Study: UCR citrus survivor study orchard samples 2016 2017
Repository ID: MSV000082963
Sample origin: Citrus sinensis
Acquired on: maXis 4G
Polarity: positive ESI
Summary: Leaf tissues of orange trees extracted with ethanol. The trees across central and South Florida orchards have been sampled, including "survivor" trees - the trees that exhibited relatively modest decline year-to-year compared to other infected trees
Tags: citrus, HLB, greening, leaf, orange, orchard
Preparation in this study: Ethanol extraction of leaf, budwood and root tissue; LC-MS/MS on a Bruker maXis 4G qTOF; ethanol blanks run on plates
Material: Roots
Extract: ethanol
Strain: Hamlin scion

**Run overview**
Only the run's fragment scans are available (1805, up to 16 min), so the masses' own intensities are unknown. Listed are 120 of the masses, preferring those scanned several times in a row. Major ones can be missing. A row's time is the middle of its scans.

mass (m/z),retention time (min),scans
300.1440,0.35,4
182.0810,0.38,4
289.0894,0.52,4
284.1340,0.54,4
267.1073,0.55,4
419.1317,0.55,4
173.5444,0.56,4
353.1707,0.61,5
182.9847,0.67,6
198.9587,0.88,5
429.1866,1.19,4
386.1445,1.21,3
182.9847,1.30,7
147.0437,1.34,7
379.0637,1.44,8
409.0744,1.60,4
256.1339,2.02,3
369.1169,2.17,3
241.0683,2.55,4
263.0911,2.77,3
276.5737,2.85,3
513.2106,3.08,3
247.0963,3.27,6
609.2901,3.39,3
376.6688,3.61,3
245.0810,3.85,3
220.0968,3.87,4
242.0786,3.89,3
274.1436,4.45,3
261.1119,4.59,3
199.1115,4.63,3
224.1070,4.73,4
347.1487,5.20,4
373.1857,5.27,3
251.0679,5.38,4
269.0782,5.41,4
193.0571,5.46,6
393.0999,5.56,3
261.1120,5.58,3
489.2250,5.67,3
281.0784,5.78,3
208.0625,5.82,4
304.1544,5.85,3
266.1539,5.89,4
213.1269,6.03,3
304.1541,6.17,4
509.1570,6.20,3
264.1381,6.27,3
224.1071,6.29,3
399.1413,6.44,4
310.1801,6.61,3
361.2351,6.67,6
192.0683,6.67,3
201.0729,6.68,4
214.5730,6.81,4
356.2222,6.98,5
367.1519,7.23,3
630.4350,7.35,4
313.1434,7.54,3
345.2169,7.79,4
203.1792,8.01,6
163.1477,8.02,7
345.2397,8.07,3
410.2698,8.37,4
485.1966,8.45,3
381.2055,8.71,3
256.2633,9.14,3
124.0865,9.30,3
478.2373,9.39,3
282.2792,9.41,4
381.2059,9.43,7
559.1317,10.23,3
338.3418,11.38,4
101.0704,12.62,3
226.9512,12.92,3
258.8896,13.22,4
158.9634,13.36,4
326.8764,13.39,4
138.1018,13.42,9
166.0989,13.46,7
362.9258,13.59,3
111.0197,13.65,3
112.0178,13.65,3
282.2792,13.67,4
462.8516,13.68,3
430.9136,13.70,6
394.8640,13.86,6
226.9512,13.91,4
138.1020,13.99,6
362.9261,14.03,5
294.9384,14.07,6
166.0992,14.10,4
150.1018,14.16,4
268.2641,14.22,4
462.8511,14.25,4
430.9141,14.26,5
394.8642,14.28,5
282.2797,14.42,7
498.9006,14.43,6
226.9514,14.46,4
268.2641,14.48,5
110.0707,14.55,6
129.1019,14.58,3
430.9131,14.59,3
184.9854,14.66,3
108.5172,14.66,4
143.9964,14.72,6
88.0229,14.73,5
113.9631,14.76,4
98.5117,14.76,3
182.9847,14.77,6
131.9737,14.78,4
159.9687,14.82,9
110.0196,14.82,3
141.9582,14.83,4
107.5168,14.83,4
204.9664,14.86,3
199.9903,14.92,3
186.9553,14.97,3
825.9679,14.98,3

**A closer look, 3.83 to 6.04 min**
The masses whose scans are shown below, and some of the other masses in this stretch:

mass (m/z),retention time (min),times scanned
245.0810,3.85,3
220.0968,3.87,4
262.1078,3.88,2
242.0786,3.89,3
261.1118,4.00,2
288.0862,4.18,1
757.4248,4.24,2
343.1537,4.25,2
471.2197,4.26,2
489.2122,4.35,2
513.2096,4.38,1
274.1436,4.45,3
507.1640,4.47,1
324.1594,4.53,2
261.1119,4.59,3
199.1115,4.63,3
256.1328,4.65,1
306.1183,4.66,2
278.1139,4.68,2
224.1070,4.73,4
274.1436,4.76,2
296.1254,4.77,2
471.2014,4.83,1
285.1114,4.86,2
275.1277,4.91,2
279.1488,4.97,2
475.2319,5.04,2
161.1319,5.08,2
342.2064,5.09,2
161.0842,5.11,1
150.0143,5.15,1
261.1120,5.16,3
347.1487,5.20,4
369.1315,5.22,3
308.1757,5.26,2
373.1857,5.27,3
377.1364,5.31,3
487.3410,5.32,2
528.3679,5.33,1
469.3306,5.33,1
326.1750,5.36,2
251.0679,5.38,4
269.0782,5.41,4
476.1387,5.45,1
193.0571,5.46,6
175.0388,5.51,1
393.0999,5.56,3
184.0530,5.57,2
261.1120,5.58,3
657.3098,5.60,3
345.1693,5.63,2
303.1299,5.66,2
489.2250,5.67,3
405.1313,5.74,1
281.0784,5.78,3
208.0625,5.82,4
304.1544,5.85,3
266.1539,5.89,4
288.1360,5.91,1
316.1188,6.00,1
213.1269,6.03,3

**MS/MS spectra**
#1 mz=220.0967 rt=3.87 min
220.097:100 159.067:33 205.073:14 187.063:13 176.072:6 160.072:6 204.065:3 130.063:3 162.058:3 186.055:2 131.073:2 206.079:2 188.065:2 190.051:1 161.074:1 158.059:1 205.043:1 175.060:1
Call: Composition C12H14NO3+; not identified further. Estimated probability 1.00.
Annotated peaks:
  220.097 precursor
  206.079 C11H12NO3+ (CH2 lost)
  204.065 C11H10NO3+ (CH4 lost)
  186.055 C11H8NO2+

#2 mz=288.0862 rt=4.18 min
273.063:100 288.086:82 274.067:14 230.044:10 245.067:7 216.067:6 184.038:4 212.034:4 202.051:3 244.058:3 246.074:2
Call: Ion C15H14NO5+, likely [M+H]+ of C15H13NO5; structure open. Estimated probability 1.00.
Annotated peaks:
  288.086 precursor
  230.044 C12H8NO4+ (C3H6O lost)

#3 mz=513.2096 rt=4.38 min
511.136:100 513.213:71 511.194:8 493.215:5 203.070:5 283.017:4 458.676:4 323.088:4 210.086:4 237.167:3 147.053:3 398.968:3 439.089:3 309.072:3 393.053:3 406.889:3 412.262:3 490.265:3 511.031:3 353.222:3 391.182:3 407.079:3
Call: Ion formula probably C26H34NaO9+. This scan alone may not settle the call. Some main peaks are unassigned, so the spectrum may be mixed.

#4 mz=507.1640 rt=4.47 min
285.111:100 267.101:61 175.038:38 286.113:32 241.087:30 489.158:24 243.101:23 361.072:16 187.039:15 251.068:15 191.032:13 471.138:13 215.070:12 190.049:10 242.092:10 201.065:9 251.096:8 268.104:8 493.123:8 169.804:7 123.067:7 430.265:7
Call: Candidate ion formulas, none certain: C20H31N2O11S+ 0.16. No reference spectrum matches.

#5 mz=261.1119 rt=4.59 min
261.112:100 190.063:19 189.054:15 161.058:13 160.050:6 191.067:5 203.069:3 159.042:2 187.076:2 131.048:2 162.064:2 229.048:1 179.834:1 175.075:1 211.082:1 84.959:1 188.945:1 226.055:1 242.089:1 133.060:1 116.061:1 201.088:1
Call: Composition C15H17O4+; not identified further. Estimated probability 1.00.
Annotated peaks:
  261.112 precursor
  203.069 C12H11O3+ (C3H6O lost)
  189.054 C11H9O3+ (C4H8O lost)
  187.076 C12H11O2+ (C3H6O2 lost)
  175.075 C11H11O2+ (C4H6O2 lost)
  161.058 C10H9O2+
  131.048 C9H7O+

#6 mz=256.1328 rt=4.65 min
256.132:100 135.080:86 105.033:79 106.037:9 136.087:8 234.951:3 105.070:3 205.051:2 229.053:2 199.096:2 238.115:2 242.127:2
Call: Composition C16H18NO2+; not identified further. Estimated probability 1.00. Likely class: Benzene and substituted derivatives.
Annotated peaks:
  256.132 precursor
  135.080 C9H11O+
  105.033 C7H5O+

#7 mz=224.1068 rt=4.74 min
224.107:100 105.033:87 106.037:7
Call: Composition C15H14NO+; not identified further. Estimated probability 1.00.
Annotated peaks:
  224.107 precursor
  105.033 C7H5O+

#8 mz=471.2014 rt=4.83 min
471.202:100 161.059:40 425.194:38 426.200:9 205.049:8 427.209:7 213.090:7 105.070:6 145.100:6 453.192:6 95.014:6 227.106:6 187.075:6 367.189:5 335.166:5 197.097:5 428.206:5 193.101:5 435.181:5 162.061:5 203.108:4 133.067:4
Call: Composition C26H31O8+; not identified further. Estimated probability 1.00.
Annotated peaks:
  471.202 precursor
  453.192 C26H29O7+ (H2O lost)
  435.181 C26H27O6+ (2 H2O lost)
  427.209 C25H31O6+ (CO2 lost)
  425.194 C25H29O6+ (CH2O2 lost)
  367.189 C23H27O4+
  335.166 C22H23O3+
  227.106 C15H15O2+
  213.090 C14H13O2+
  205.049 C11H9O4+
  203.108 C13H15O2+
  197.097 C14H13O+
  193.101 C15H13+
  187.075 C12H11O2+
  161.059 C10H9O2+
  145.100 C11H13+
  105.070 C8H9+

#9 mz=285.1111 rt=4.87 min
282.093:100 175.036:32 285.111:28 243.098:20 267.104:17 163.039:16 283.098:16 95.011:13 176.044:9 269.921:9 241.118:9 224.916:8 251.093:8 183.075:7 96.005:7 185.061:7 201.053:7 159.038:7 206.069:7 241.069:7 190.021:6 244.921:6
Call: Ion formula probably C17H17O4+. This scan alone may not settle the call. Some main peaks are unassigned, so the spectrum may be mixed.

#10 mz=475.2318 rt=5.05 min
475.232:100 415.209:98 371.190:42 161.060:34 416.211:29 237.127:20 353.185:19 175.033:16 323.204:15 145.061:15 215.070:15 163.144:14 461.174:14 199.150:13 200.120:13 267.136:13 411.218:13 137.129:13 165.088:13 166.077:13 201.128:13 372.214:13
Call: Mass differences fit C2H4O2 to 415.209. No confident formula. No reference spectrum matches.

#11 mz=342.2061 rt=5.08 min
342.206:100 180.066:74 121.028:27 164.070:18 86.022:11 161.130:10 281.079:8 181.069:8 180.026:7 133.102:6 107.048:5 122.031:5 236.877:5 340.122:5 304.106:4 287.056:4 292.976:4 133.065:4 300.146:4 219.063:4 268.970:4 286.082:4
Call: Ion formula probably C21H28NO3+. Estimated probability 0.58.
Annotated peaks:
  342.206 precursor
  180.066 C9H10NO3+
  164.070 C9H10NO2+
  133.065 C9H9O+
  121.028 C7H5O2+
  107.048 C7H7O+
  86.022 C3H4NO2+

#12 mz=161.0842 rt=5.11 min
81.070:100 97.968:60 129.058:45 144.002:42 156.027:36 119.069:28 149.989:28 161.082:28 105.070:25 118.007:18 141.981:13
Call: Mass differences fit CH4O to 129.058. By mass alone: 105.070 C8H9+, 81.070 C6H9+. No confident formula. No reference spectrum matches.

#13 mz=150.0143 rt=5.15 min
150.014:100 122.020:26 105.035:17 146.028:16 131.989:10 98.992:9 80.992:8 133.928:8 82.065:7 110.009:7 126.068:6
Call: Mass differences fit CO to 122.020. No confident formula. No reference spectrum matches.

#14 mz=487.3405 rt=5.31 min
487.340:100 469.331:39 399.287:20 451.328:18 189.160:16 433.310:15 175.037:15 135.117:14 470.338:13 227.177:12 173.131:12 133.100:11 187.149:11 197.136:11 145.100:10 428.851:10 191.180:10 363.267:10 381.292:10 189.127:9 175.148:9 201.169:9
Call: Composition C30H47O5+; not identified further. Estimated probability 0.99.
Annotated peaks:
  487.340 precursor
  469.331 C30H45O4+ (H2O lost)
  433.310 C30H41O2+ (3 H2O lost)
  399.287 C26H39O3+ (C4H8O2 lost)
  227.177 C17H23+
  191.180 C14H23+
  189.127 C13H17O+
  175.148 C13H19+
  175.037 C10H7O3+
  173.131 C13H17+
  145.100 C11H13+
  135.117 C10H15+
  133.100 C10H13+

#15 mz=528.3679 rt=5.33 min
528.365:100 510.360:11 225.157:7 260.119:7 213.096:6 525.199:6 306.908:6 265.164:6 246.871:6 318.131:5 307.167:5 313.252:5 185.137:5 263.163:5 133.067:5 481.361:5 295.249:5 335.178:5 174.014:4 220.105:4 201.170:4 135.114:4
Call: Ion formula probably C32H50NO5+.

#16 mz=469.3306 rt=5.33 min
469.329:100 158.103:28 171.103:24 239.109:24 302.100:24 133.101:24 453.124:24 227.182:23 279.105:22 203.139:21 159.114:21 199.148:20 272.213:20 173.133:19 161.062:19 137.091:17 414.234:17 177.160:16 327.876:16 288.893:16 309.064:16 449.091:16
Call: Ion formula probably C30H45O4+. Some main peaks are unassigned, so the spectrum may be mixed.

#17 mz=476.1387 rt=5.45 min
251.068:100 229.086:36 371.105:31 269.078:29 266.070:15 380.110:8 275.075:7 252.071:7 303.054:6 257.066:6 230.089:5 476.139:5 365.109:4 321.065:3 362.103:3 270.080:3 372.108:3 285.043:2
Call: Candidate ion formulas, none certain: C23H26NO8S+ 0.09. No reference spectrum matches.

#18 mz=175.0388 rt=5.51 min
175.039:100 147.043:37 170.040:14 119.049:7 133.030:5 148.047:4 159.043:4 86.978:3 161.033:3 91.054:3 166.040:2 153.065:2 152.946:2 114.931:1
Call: Composition C10H7O3+; not identified further. Estimated probability 1.00.
Annotated peaks:
  175.039 precursor
  147.043 C9H7O2+ (CO lost)
  119.049 C8H7O+ (C2O2 lost)
  91.054 C7H7+ (C3O3 lost)

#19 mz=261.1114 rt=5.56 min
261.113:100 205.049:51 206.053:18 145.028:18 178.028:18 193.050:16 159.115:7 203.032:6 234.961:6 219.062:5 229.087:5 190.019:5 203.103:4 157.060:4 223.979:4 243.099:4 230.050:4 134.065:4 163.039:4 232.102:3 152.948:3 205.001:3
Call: Composition C15H17O4+; not identified further. Estimated probability 0.98.
Annotated peaks:
  261.113 precursor
  243.099 C15H15O3+ (H2O lost)
  229.087 C14H13O3+ (CH4O lost)
  205.049 C11H9O4+ (C4H8 lost)
  203.032 C11H7O4+ (C4H10 lost)
  193.050 C10H9O4+ (C5H8 lost)
  163.039 C9H7O3+ (C6H10O lost)
  145.028 C9H5O2+

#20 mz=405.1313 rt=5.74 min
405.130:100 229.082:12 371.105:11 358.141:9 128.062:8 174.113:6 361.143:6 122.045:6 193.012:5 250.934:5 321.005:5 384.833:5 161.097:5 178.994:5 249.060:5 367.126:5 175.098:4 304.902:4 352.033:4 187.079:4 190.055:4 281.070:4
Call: Composition C22H22NaO6+; not identified further. This ion alone may not settle the call.

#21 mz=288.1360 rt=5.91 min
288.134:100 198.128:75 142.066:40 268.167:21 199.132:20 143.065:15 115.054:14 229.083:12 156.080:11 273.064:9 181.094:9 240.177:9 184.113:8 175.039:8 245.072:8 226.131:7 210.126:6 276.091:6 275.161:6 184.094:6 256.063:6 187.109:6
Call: Ion formula probably C18H19NNaO+. This ion alone may not settle the call.

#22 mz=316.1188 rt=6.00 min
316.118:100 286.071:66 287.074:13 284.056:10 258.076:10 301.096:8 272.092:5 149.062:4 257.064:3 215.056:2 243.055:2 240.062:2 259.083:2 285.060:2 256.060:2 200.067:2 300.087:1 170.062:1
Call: Level 3: related to the [M+H]+ ion of buxifoliadine-H, COc1c(O)ccc2c(=O)c3c(O)cc(O)c(OC)c3n(C)c12, with +CH2 -O (-1.9793 Da). So [M+H]+ of C17H17NO5. Treat the relationship as a lead only.
Annotated peaks:
  316.118 precursor
  300.087 C16H14NO5+ (CH4 lost)
  286.071 C15H12NO5+ (C2H6 lost)
  272.092 C15H14NO4+ (C2H4O lost)
  258.076 C14H12NO4+ (C3H6O lost)
  256.060 C14H10NO4+ (C3H8O lost)

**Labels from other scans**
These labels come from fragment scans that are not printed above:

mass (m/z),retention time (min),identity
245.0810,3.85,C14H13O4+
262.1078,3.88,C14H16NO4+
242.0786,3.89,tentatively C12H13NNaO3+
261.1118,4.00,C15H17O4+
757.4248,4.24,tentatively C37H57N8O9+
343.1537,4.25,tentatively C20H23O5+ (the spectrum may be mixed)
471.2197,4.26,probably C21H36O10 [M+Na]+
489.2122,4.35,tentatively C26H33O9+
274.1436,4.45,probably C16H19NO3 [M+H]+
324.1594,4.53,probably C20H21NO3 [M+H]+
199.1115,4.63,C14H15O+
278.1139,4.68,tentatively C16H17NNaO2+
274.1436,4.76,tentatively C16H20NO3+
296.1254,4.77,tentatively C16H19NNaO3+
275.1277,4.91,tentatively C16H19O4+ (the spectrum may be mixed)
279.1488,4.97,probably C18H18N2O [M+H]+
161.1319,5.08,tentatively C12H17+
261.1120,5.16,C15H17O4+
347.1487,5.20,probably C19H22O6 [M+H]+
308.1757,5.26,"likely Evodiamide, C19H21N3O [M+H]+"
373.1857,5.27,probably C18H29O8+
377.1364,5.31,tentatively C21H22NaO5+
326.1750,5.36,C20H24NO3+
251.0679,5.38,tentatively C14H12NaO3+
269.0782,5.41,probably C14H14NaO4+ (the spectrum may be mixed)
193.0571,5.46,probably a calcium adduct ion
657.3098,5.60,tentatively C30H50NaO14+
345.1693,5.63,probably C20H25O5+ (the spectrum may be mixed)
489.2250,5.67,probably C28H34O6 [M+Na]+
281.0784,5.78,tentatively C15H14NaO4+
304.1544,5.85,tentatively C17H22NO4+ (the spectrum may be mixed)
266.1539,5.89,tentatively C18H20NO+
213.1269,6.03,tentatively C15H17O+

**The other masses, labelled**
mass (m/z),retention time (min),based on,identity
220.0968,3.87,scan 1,C12H14NO3+
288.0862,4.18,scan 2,probably C15H13NO5 [M+H]+
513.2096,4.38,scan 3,tentatively C26H34NaO9+ (the spectrum may be mixed)
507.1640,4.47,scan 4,not assigned
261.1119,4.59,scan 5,C15H17O4+
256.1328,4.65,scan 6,C16H18NO2+
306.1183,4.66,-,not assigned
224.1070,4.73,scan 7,C15H14NO+
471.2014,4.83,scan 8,C26H31O8+
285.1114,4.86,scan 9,tentatively C17H17O4+ (the spectrum may be mixed)
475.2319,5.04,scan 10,not assigned
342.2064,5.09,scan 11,tentatively C21H28NO3+
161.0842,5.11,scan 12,not assigned
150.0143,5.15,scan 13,not assigned
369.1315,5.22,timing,probably [M+Na]+ of the molecule that gives 347.1487 (C19H22O6)
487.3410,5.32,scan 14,C30H47O5+
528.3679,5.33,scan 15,tentatively C32H50NO5+
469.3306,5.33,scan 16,tentatively C30H45O4+ (the spectrum may be mixed)
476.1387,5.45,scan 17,not assigned
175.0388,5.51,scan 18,C10H7O3+
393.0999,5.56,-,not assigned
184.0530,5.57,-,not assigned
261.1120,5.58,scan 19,C15H17O4+
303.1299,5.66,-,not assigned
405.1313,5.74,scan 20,probably C22H22NaO6+
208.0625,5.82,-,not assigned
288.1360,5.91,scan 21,tentatively C18H19NNaO+
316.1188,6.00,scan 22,probably C17H17NO5 [M+H]+

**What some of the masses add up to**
- At 5.20 min, 2 masses probably come from one molecule, C19H22O6: 347.1487 [M+H]+ and 369.1315 [M+Na]+.